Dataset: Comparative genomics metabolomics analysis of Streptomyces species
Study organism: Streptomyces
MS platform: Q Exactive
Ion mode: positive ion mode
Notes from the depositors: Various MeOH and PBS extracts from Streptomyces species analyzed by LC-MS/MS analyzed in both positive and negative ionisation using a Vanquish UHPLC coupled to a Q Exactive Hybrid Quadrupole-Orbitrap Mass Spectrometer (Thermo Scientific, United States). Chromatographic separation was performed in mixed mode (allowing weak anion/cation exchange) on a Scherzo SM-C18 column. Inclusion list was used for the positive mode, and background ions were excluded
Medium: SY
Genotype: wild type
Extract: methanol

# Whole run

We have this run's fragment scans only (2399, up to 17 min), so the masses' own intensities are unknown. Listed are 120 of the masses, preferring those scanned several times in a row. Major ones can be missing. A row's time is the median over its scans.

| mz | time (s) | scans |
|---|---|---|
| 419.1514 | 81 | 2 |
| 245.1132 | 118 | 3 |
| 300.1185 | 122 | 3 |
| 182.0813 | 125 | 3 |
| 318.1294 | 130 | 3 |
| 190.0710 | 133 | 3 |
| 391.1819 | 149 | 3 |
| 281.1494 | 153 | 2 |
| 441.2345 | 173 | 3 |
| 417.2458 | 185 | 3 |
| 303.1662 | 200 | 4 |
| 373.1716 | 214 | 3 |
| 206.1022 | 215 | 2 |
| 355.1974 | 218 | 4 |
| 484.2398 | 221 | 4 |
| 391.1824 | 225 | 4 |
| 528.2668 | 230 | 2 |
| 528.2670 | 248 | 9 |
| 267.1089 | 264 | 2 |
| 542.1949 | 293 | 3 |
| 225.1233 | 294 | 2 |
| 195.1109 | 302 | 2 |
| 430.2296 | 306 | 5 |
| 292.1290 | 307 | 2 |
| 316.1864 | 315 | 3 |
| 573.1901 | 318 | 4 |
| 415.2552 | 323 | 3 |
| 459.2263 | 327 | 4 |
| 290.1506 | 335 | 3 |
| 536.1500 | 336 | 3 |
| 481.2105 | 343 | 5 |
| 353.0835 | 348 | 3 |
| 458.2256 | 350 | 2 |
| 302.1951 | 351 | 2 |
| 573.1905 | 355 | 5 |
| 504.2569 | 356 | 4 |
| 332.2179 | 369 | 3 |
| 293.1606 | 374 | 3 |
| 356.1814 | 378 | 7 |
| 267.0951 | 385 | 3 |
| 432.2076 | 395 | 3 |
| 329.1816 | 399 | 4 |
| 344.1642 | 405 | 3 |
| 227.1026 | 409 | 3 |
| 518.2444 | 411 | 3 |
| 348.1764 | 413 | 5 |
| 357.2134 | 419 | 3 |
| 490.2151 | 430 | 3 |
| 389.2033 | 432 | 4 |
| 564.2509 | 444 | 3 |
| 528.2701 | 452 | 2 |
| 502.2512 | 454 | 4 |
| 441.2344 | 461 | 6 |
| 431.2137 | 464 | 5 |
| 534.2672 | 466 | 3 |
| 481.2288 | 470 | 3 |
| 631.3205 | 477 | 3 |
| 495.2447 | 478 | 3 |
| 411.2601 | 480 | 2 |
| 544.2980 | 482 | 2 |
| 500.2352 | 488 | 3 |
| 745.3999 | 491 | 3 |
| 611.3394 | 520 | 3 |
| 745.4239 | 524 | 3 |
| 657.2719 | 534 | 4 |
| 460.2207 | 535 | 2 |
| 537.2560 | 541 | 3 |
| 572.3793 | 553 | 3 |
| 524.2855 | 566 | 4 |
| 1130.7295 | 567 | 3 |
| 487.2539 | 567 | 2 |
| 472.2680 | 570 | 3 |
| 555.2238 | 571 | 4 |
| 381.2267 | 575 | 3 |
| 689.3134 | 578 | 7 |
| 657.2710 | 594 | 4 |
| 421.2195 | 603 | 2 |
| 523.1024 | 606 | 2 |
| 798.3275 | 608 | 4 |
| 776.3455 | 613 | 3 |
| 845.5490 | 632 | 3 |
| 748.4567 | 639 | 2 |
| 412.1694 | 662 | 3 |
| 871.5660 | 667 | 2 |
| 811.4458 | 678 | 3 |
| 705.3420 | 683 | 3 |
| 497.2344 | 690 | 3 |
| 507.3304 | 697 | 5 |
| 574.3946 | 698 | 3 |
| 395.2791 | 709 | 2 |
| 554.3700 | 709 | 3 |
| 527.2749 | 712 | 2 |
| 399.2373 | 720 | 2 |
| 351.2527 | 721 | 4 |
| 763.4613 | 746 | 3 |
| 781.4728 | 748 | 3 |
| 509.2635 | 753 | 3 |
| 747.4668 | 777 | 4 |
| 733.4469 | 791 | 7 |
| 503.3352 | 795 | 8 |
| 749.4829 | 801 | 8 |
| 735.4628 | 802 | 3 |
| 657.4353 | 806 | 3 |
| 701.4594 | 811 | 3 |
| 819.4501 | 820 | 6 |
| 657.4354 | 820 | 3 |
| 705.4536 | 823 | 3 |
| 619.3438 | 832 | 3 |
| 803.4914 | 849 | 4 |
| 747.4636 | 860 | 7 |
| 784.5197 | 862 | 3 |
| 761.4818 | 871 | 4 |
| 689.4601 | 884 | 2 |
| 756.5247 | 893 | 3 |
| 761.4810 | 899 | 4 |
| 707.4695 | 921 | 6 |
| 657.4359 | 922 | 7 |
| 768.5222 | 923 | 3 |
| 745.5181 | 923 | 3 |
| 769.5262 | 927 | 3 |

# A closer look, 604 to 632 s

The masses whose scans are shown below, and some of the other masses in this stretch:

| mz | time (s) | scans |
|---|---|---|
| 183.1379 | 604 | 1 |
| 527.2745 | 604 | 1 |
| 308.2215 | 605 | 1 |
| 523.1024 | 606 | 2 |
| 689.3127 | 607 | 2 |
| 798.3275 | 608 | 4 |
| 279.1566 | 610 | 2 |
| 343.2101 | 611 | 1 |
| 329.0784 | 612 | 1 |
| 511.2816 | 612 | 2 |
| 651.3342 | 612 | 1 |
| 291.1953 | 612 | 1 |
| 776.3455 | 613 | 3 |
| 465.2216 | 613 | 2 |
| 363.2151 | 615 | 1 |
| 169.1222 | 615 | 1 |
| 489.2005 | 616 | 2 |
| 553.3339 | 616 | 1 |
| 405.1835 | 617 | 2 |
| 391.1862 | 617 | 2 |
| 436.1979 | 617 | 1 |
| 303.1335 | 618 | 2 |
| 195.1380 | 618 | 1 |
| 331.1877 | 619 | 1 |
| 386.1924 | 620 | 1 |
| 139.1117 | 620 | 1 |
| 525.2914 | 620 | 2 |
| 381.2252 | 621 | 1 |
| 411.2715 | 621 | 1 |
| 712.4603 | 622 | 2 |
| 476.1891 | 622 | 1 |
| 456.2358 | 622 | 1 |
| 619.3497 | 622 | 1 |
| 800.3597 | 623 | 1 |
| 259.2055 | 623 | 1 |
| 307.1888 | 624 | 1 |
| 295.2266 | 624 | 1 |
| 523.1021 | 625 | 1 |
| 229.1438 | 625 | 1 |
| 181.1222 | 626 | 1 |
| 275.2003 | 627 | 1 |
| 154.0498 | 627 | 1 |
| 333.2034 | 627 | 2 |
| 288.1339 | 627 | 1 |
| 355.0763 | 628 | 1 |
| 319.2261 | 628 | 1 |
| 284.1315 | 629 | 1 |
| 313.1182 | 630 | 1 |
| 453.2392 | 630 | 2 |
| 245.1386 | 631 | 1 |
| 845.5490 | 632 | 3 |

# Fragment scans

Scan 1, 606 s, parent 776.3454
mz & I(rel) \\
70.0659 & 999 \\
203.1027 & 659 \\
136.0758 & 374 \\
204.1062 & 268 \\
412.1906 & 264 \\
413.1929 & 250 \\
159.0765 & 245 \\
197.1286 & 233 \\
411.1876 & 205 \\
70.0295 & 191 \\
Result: Likely formula C35H49N7O13 ([M+H]+, ion C35H50N7O13+). (p = 0.86). Likely class: Polypeptides.
Candidates for C35H49N7O13 [M+H]+, with the chance of each:
  13% CC(C)CC(NC(=O)C1CCC(=O)N1)C(=O)NC(CC(=O)O)C(=O)NC(C)C(=O)NC(Cc1ccc(O)cc1)C(=O)N1CCCC1C(=O)NC(CO)C(=O)O (in silico)
  5% CCC(C)C(NC(=O)C1CCC(=O)N1)C(=O)NC(CC(=O)O)C(=O)NC(C)C(=O)NC(Cc1ccc(O)cc1)C(=O)N1CCCC1C(=O)NC(CO)C(=O)O (in silico)
  82% other
Peak assignments:
  70.0295 = C3H4NO+
  70.0659 = C4H8N+
  136.0758 = C8H10NO+
  159.0765 = C6H11N2O3+
  197.1286 = C10H17N2O2+
  203.1027 = C8H15N2O4+
  412.1906 = C27H26NO3+

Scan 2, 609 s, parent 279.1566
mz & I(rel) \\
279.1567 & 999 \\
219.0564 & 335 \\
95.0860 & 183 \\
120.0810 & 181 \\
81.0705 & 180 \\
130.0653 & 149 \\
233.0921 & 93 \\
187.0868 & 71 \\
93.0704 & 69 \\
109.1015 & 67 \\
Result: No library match. Formula: undetermined. By mass alone: 130.0653 C9H8N+, 120.0810 C8H10N+, 109.1015 C8H13+, 95.0860 C7H11+, 93.0704 C7H9+, 81.0705 C6H9+.

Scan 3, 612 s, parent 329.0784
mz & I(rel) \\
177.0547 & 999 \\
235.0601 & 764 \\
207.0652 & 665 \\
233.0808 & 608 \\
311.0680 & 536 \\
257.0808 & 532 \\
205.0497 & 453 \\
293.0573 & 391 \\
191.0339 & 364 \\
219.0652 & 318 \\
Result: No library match. Formula: undetermined. Losses from the precursor: H2O to 311.0680, 2 H2O to 293.0573.

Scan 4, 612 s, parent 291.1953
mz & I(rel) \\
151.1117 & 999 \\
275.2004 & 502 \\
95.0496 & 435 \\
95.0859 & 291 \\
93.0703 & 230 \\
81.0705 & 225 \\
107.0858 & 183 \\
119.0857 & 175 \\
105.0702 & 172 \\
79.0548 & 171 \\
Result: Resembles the [M+H-2H2O]+ spectrum of FA 18:2;O3 (m/z 293.2111); the precursor differs by -H2. 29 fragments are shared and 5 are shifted. That gives C18H27O3+. The link is tentative.
Peak assignments:
  79.0548 = C6H7+
  81.0705 = C6H9+
  93.0703 = C7H9+
  95.0496 = C6H7O+
  95.0859 = C7H11+
  105.0702 = C8H9+
  107.0858 = C8H11+
  119.0857 = C9H11+
  151.1117 = C10H15O+

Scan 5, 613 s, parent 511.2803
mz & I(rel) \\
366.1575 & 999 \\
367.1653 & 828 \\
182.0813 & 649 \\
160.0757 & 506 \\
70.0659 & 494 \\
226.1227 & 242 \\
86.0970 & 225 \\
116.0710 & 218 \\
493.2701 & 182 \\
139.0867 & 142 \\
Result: Likely formula C29H38N2O6 ([M+H]+, ion C29H39N2O6+). (p = 0.80).
Candidates for C29H38N2O6 [M+H]+, with the chance of each:
  20% Maltophilin, CCC1CC2CC3C4CC=CC(=O)NCCC(O)C5NC(=O)C(=C(O)C=CC4CC(=O)C3C2C1C)C5=O
  5% 10-epi-FI-2, CCC1CC2CC3C4CC=CC(=O)NCCCC5NC(=O)C(=C(O)C=CC4CC(=O)C3C2(O)C1C)C5=O
  75% other
Peak assignments:
  70.0659 = C4H8N+
  86.0970 = C5H12N+
  116.0710 = C5H10NO2+
  139.0867 = C7H11N2O+
  160.0757 = C10H10NO+
  182.0813 = C9H12NO3+
  226.1227 = C15H16NO+
  366.1575 = C21H22N2O4+•
  367.1653 = C21H23N2O4+
  493.2701 = C29H37N2O5+ loss of H2O

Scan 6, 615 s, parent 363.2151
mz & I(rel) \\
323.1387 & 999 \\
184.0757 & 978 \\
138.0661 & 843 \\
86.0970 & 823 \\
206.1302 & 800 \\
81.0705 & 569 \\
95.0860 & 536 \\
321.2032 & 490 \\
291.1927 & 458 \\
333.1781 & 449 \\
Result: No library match. Formula: undetermined. By mass alone: 138.0661 C6H8N3O+, 95.0860 C7H11+, 86.0970 C5H12N+, 81.0705 C6H9+.

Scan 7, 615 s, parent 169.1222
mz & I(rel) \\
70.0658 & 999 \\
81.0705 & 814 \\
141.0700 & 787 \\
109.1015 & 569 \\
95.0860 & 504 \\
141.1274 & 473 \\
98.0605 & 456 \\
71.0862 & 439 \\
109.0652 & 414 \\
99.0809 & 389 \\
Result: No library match. Formula: undetermined. Losses from the precursor: CO to 141.1274, C2H4O2 to 109.1015. By mass alone: 141.1274 C9H17O+, 109.1015 C8H13+, 109.0652 C7H9O+, 99.0809 C6H11O+, 98.0605 C5H8NO+, 95.0860 C7H11+, 81.0705 C6H9+.

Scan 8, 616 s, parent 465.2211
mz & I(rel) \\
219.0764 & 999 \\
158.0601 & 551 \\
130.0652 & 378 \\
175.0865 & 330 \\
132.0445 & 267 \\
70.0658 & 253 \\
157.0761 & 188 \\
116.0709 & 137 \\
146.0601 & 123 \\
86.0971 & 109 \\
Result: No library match. Formula: undetermined. By mass alone: 158.0601 C10H8NO+, 157.0761 C10H9N2+, 130.0652 C9H8N+, 116.0709 C5H10NO2+, 86.0971 C5H12N+.

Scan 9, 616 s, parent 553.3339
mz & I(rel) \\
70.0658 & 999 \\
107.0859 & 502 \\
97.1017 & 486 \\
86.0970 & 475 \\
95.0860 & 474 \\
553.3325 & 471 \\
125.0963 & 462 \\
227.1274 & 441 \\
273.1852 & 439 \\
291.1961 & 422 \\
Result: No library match. Formula: undetermined. By mass alone: 125.0963 C8H13O+, 107.0859 C8H11+, 97.1017 C7H13+, 95.0860 C7H11+, 86.0970 C5H12N+.

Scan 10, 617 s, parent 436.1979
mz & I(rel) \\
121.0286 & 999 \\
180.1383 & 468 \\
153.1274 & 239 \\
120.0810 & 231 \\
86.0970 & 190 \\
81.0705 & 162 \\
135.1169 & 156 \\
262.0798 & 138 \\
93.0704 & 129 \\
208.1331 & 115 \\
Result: Tentative composition C23H26N5O4+. (p = 0.63).
Peak assignments:
  81.0705 = C6H9+
  86.0970 = C5H12N+
  93.0704 = C7H9+
  120.0810 = C8H10N+
  121.0286 = C7H5O2+
  135.1169 = C10H15+
  153.1274 = C10H17O+
  180.1383 = C11H18NO+
  208.1331 = C12H18NO2+

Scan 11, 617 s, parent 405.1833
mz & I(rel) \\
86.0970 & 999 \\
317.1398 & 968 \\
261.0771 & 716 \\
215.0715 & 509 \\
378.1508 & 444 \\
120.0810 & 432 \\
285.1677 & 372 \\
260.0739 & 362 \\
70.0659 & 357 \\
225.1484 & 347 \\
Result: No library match. Formula: undetermined. By mass alone: 120.0810 C8H10N+, 86.0970 C5H12N+.

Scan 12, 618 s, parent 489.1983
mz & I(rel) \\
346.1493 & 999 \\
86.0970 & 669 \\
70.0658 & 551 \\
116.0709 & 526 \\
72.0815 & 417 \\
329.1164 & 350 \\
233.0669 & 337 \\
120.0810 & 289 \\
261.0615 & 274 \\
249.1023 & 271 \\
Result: Likely formula C23H28N4O8 ([M+H]+, ion C23H29N4O8+). A better scan would help confirm this. (p = 0.77).
Candidates for C23H28N4O8 [M+H]+, with the chance of each:
  11% O=C(O)CC(NC(=O)C1CCC(=O)N1)C(=O)NC(Cc1ccccc1)C(=O)N1CCCC1C(=O)O (in silico)
  89% other
Peak assignments:
  70.0658 = C4H8N+
  72.0815 = C4H10N+
  86.0970 = C5H12N+
  116.0709 = C5H10NO2+
  120.0810 = C8H10N+
  249.1023 = C16H13N2O+
  329.1164 = C20H15N3O2+•

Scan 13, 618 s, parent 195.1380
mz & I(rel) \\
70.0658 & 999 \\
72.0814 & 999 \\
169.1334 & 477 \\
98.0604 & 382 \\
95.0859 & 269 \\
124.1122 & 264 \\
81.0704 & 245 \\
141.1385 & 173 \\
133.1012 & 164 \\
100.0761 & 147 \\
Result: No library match. Formula: undetermined. By mass alone: 141.1385 C8H17N2+, 133.1012 C10H13+, 124.1122 C8H14N+, 95.0859 C7H11+, 81.0704 C6H9+.

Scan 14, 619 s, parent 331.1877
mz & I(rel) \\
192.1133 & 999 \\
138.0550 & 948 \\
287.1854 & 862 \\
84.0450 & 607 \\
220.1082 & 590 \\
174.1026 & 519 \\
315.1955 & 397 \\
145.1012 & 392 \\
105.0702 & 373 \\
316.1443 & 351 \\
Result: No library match. Formula: undetermined. By mass alone: 174.1026 C10H12N3+, 145.1012 C11H13+, 138.0550 C7H8NO2+, 105.0702 C8H9+, 84.0450 C4H6NO+.

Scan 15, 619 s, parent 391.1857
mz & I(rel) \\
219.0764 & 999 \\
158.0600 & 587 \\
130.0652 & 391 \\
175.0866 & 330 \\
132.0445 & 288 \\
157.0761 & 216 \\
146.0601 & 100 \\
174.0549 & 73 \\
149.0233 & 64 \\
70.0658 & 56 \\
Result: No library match. Candidate ion formulas, none certain: C20H27N2O6+, score 0.78. Top candidate: [M+H]+ of C20H26N2O6. If C20H27N2O6+: fragments: 219.0764 C11H11N2O3+, 175.0866 C10H11N2O+, 174.0549 C10H8NO2+, 158.0600 C10H8NO+, 157.0761 C10H9N2+, 149.0233 C8H5O3+, 146.0601 C9H8NO+, 132.0445 C8H6NO+, 130.0652 C9H8N+, 70.0658 C4H8N+.

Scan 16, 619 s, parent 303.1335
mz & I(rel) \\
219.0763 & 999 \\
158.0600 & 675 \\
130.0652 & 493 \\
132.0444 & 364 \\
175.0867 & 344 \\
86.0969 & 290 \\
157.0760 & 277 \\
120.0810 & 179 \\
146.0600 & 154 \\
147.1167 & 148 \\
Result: Tentative composition C16H19N2O4+. (p = 0.64).
Peak assignments:
  86.0969 = C5H12N+
  120.0810 = C8H10N+
  130.0652 = C9H8N+
  132.0444 = C8H6NO+
  146.0600 = C9H8NO+
  147.1167 = C11H15+
  157.0760 = C10H9N2+
  158.0600 = C10H8NO+
  175.0867 = C10H11N2O+
  219.0763 = C11H11N2O3+ loss of C5H8O

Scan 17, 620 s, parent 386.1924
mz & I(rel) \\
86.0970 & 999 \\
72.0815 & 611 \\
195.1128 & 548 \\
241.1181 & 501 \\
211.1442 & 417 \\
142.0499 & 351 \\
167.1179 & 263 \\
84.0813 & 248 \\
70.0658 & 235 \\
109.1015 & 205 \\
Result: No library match. Formula: undetermined. By mass alone: 167.1179 C9H15N2O+, 142.0499 C6H8NO3+, 109.1015 C8H13+, 86.0970 C5H12N+, 84.0813 C5H10N+.

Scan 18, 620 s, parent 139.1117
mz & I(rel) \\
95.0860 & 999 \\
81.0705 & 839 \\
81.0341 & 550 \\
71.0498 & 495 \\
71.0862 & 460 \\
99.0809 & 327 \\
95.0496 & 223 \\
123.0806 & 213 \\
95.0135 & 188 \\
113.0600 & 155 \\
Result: Ion formula C9H15O+; adduct and structure open. (p = 0.99).
Peak assignments:
  71.0498 = C4H7O+ loss of C5H8
  71.0862 = C5H11+ loss of C4H4O
  81.0341 = C5H5O+ loss of C4H10
  81.0705 = C6H9+ loss of C3H6O
  95.0496 = C6H7O+ loss of C3H8
  95.0860 = C7H11+ loss of C2H4O
  99.0809 = C6H11O+ loss of C3H4
  123.0806 = C8H11O+ loss of CH4

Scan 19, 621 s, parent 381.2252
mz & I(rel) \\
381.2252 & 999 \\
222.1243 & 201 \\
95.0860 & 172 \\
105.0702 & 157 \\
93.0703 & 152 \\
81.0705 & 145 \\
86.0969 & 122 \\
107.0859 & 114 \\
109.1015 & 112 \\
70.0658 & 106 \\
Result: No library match. Formula: undetermined. By mass alone: 109.1015 C8H13+, 107.0859 C8H11+, 105.0702 C8H9+, 95.0860 C7H11+, 93.0703 C7H9+, 86.0969 C5H12N+, 81.0705 C6H9+.

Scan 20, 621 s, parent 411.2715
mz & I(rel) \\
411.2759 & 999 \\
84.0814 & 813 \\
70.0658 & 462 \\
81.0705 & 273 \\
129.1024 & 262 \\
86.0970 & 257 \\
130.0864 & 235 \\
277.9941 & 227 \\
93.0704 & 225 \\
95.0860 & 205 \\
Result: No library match. Formula: undetermined. By mass alone: 130.0864 C6H12NO2+, 129.1024 C6H13N2O+, 95.0860 C7H11+, 93.0704 C7H9+, 86.0970 C5H12N+, 84.0814 C5H10N+, 81.0705 C6H9+.

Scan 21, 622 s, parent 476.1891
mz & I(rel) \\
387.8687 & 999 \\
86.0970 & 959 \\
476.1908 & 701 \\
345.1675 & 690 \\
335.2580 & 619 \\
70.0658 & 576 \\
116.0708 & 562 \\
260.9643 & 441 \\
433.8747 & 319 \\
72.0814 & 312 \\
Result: Likely formula C22H31NO9 ([M+Na]+, ion C22H31NNaO9+). A better scan would help confirm this. (p = 0.88).
Peak assignments:
  70.0658 = C4H8N+
  72.0814 = C4H10N+
  86.0970 = C5H12N+
  116.0708 = C5H10NO2+
  345.1675 = C18H26NaO5+
  476.1908 = precursor

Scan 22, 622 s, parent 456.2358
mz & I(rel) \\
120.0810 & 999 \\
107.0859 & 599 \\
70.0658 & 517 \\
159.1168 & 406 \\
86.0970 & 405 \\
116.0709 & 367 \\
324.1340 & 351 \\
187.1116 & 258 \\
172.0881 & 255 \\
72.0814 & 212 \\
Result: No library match. Formula: undetermined. By mass alone: 159.1168 C12H15+, 120.0810 C8H10N+, 116.0709 C5H10NO2+, 107.0859 C8H11+, 86.0970 C5H12N+.

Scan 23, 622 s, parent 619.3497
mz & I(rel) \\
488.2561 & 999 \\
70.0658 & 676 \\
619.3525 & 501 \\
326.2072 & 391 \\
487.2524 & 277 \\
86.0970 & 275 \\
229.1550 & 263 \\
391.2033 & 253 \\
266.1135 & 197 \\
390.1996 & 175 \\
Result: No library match. Formula: undetermined. By mass alone: 86.0970 C5H12N+.

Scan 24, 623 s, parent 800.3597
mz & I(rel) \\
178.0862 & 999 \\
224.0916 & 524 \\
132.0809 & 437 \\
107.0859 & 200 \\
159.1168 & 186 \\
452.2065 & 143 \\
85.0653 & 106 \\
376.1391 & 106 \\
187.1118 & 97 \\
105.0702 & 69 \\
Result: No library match. Formula: undetermined. By mass alone: 159.1168 C12H15+, 132.0809 C9H10N+, 107.0859 C8H11+, 105.0702 C8H9+, 85.0653 C5H9O+.

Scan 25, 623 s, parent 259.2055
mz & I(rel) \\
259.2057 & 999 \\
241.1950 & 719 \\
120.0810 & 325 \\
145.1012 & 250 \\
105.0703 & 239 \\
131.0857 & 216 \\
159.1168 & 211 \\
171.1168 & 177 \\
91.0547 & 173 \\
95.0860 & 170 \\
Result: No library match. Formula: undetermined. Losses from the precursor: H2O to 241.1950. By mass alone: 171.1168 C13H15+, 159.1168 C12H15+, 145.1012 C11H13+, 131.0857 C10H11+, 105.0703 C8H9+, 95.0860 C7H11+, 91.0547 C7H7+.

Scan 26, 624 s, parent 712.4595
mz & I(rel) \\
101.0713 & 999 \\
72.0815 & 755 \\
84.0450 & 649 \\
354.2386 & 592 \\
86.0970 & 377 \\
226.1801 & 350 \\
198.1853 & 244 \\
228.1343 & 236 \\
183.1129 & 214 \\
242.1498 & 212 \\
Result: Likely formula C34H61N7O9 ([M+H]+, ion C34H62N7O9+). (p = 0.99).
Peak assignments:
  72.0815 = C4H10N+
  84.0450 = C4H6NO+
  86.0970 = C5H12N+
  101.0713 = C4H9N2O+
  183.1129 = C9H15N2O2+
  198.1853 = C12H24NO+
  226.1801 = C13H24NO2+
  228.1343 = C10H18N3O3+
  242.1498 = C11H20N3O3+
  354.2386 = C18H32N3O4+

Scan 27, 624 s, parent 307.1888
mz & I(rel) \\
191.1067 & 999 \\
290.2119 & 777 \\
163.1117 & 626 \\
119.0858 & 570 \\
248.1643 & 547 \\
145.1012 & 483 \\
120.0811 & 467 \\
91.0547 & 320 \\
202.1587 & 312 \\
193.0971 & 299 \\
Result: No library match. Formula: undetermined. By mass alone: 163.1117 C11H15O+, 145.1012 C11H13+, 120.0811 C8H10N+, 119.0858 C9H11+, 91.0547 C7H7+.

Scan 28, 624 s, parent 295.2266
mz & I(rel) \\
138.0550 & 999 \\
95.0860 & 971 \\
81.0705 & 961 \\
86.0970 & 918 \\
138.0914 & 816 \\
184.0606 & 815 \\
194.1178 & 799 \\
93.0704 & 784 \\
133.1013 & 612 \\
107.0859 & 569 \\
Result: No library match. Formula: undetermined. By mass alone: 133.1013 C10H13+, 107.0859 C8H11+, 95.0860 C7H11+, 93.0704 C7H9+, 86.0970 C5H12N+.

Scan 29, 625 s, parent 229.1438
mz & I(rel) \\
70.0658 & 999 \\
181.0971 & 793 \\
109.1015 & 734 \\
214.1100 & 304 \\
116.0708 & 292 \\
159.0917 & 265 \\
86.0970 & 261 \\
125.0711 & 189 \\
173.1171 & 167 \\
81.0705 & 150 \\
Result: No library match. Formula: undetermined. By mass alone: 173.1171 C9H17O3+, 159.0917 C10H11N2+, 109.1015 C8H13+, 86.0970 C5H12N+, 81.0705 C6H9+.

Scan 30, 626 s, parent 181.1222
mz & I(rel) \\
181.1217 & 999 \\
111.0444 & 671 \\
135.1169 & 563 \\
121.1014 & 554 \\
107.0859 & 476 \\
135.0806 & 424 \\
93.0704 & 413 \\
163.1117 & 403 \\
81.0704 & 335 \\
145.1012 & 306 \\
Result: Likely Dihydroactinidiolide, CC1(C)CCCC2(C)OC(=O)C=C12 or a close isomer (C11H16O2, [M+H]+). (p = 0.74).
Candidates for C11H16O2 [M+H]+, with the chance of each:
  40% Dihydroactinidiolide, CC1(C)CCCC2(C)OC(=O)C=C12
  60% other
Peak assignments:
  81.0704 = C6H9+
  93.0704 = C7H9+ loss of C4H8O2
  107.0859 = C8H11+ loss of C3H6O2
  111.0444 = C6H7O2+ loss of C5H10
  121.1014 = C9H13+ loss of C2H4O2
  135.0806 = C9H11O+ loss of C2H6O
  135.1169 = C10H15+ loss of CH2O2
  145.1012 = C11H13+ loss of 2 H2O
  163.1117 = C11H15O+ loss of H2O
  181.1217 = precursor

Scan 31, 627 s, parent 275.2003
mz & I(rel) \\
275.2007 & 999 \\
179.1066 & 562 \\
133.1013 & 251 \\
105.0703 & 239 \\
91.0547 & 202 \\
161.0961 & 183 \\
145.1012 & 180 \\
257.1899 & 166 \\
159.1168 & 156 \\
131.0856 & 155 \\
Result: Ion formula C18H27O2+; adduct and structure open. (p = 1.00).
Peak assignments:
  91.0547 = C7H7+
  105.0703 = C8H9+
  131.0856 = C10H11+
  133.1013 = C10H13+
  145.1012 = C11H13+
  159.1168 = C12H15+
  161.0961 = C11H13O+
  179.1066 = C11H15O2+ loss of C7H12
  257.1899 = C18H25O+ loss of H2O
  275.2007 = precursor

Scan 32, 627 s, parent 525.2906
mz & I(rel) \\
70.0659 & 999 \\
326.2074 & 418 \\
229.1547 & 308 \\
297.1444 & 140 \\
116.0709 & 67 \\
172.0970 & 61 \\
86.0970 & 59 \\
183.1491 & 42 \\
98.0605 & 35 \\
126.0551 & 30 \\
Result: Likely formula C25H40N4O8 ([M+H]+, ion C25H41N4O8+). (p = 0.99).
Peak assignments:
  70.0659 = C4H8N+
  86.0970 = C5H12N+
  116.0709 = C5H10NO2+
  172.0970 = C8H14NO3+
  183.1491 = C10H19N2O+
  229.1547 = C11H21N2O3+
  297.1444 = C14H21N2O5+
  326.2074 = C16H28N3O4+

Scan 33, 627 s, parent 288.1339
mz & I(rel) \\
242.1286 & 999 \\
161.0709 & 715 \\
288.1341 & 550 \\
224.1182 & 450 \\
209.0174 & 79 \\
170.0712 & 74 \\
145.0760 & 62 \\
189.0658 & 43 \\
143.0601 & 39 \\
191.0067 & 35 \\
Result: Tentative composition C15H18N3O3+. (p = 0.81).
Peak assignments:
  145.0760 = C9H9N2+
  161.0709 = C9H9N2O+
  170.0712 = C10H8N3+
  189.0658 = C10H9N2O2+ loss of C5H9NO
  224.1182 = C14H14N3+ loss of CH2O2 + H2O
  242.1286 = C14H16N3O+ loss of CH2O2
  288.1341 = precursor

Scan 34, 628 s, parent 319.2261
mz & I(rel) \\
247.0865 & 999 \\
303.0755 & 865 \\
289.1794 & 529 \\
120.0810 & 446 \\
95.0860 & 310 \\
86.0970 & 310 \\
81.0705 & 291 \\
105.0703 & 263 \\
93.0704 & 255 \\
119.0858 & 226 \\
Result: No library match. Formula: undetermined. By mass alone: 119.0858 C9H11+, 105.0703 C8H9+, 95.0860 C7H11+, 93.0704 C7H9+, 86.0970 C5H12N+, 81.0705 C6H9+.

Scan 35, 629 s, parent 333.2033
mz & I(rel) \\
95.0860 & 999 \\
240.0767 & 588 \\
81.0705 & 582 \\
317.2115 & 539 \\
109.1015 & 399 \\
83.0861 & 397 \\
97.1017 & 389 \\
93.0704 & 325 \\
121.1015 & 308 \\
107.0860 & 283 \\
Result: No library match. Formula: undetermined. By mass alone: 121.1015 C9H13+, 109.1015 C8H13+, 107.0860 C8H11+, 97.1017 C7H13+, 95.0860 C7H11+, 93.0704 C7H9+, 83.0861 C6H11+.

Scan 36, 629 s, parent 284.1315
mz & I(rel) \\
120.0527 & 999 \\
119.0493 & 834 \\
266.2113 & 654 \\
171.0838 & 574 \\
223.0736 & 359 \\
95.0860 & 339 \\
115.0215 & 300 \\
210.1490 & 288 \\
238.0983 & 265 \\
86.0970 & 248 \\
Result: Tentative composition C14H22NO3S+. (p = 0.69).
Peak assignments:
  86.0970 = C5H12N+
  95.0860 = C7H11+
  115.0215 = C5H7OS+
  119.0493 = C8H7O+
  171.0838 = C9H15OS+
  210.1490 = C12H20NO2+ loss of C2H2OS

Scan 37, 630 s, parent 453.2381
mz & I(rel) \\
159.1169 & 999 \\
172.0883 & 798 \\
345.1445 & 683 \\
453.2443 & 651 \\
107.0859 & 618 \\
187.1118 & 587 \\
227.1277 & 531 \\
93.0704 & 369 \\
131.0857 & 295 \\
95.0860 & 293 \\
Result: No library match. Candidate ion formulas, none certain: C26H33N2O5+, score 0.91. Top candidate: [M+H]+ of C26H32N2O5. If C26H33N2O5+: fragment formulas: 345.1445 C18H21N2O5+, 227.1277 C12H19O4+, 187.1118 C13H15O+, 159.1169 C12H15+, 131.0857 C10H11+, 107.0859 C8H11+, 95.0860 C7H11+, 93.0704 C7H9+.

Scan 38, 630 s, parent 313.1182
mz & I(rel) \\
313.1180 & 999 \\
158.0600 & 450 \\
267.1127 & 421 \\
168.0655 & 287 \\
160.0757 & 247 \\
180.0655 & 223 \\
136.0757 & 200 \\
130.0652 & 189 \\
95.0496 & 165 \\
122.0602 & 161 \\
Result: Likely formula C17H16N2O4 ([M+H]+, ion C17H17N2O4+). (p = 0.83).
Peak assignments:
  95.0496 = C6H7O+
  122.0602 = C7H8NO+
  130.0652 = C9H8N+
  136.0757 = C8H10NO+
  158.0600 = C10H8NO+
  160.0757 = C10H10NO+
  168.0655 = C8H10NO3+
  180.0655 = C9H10NO3+
  267.1127 = C16H15N2O2+ loss of CH2O2
  313.1180 = precursor

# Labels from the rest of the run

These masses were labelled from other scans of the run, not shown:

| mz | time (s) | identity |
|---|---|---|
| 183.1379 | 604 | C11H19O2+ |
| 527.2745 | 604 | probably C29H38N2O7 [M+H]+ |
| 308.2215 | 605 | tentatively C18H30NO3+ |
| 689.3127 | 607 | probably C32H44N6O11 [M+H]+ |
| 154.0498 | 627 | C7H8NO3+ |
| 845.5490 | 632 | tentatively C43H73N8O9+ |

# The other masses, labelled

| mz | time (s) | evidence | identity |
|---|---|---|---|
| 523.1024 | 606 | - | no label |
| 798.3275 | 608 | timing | probably [M+Na]+ of the molecule that gives 776.3455 (C35H49N7O13) |
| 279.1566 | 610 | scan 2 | no label |
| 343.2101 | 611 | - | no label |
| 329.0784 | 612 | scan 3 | no label |
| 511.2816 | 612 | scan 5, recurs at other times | probably C29H38N2O6 [M+H]+ (perhaps background, or a peak's tail) |
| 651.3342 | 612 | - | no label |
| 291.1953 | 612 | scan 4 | C18H27O3+ |
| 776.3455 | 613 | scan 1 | probably C35H49N7O13 [M+H]+ |
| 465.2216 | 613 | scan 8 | no label |
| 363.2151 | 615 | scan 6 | no label |
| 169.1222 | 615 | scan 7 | no label |
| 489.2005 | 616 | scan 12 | probably C23H28N4O8 [M+H]+ |
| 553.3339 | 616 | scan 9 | no label |
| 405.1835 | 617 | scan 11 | no label |
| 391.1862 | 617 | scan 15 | no label |
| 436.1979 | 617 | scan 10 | tentatively C23H26N5O4+ |
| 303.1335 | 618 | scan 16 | tentatively C16H19N2O4+ |
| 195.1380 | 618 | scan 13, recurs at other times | no label (perhaps background, or a peak's tail) |
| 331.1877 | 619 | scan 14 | no label |
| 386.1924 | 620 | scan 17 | no label |
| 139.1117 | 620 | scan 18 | C9H15O+ |
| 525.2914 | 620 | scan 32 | probably C25H40N4O8 [M+H]+ |
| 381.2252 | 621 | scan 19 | no label |
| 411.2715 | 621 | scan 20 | no label |
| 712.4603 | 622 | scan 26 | probably C34H61N7O9 [M+H]+ |
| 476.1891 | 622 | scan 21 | probably C22H31NO9 [M+Na]+ |
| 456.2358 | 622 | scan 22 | no label |
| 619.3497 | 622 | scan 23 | no label |
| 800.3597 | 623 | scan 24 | no label |
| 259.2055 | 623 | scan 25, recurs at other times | no label (perhaps background, or a peak's tail) |
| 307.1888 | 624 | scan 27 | no label |
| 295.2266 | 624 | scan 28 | no label |
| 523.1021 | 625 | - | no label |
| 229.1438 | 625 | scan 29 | no label |
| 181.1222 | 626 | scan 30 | likely Dihydroactinidiolide or an isomer, C11H16O2 [M+H]+ |
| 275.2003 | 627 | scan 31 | C18H27O2+ |
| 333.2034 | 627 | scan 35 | no label |
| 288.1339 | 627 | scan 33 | tentatively C15H18N3O3+ |
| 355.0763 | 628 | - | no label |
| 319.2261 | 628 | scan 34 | no label |
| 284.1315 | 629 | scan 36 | tentatively C14H22NO3S+ |
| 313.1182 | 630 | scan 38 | probably C17H16N2O4 [M+H]+ |
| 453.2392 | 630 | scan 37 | no label |
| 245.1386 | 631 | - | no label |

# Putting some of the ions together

- At 613 s, 2 masses probably come from one molecule, C35H49N7O13: 776.3455 [M+H]+ and 798.3275 [M+Na]+.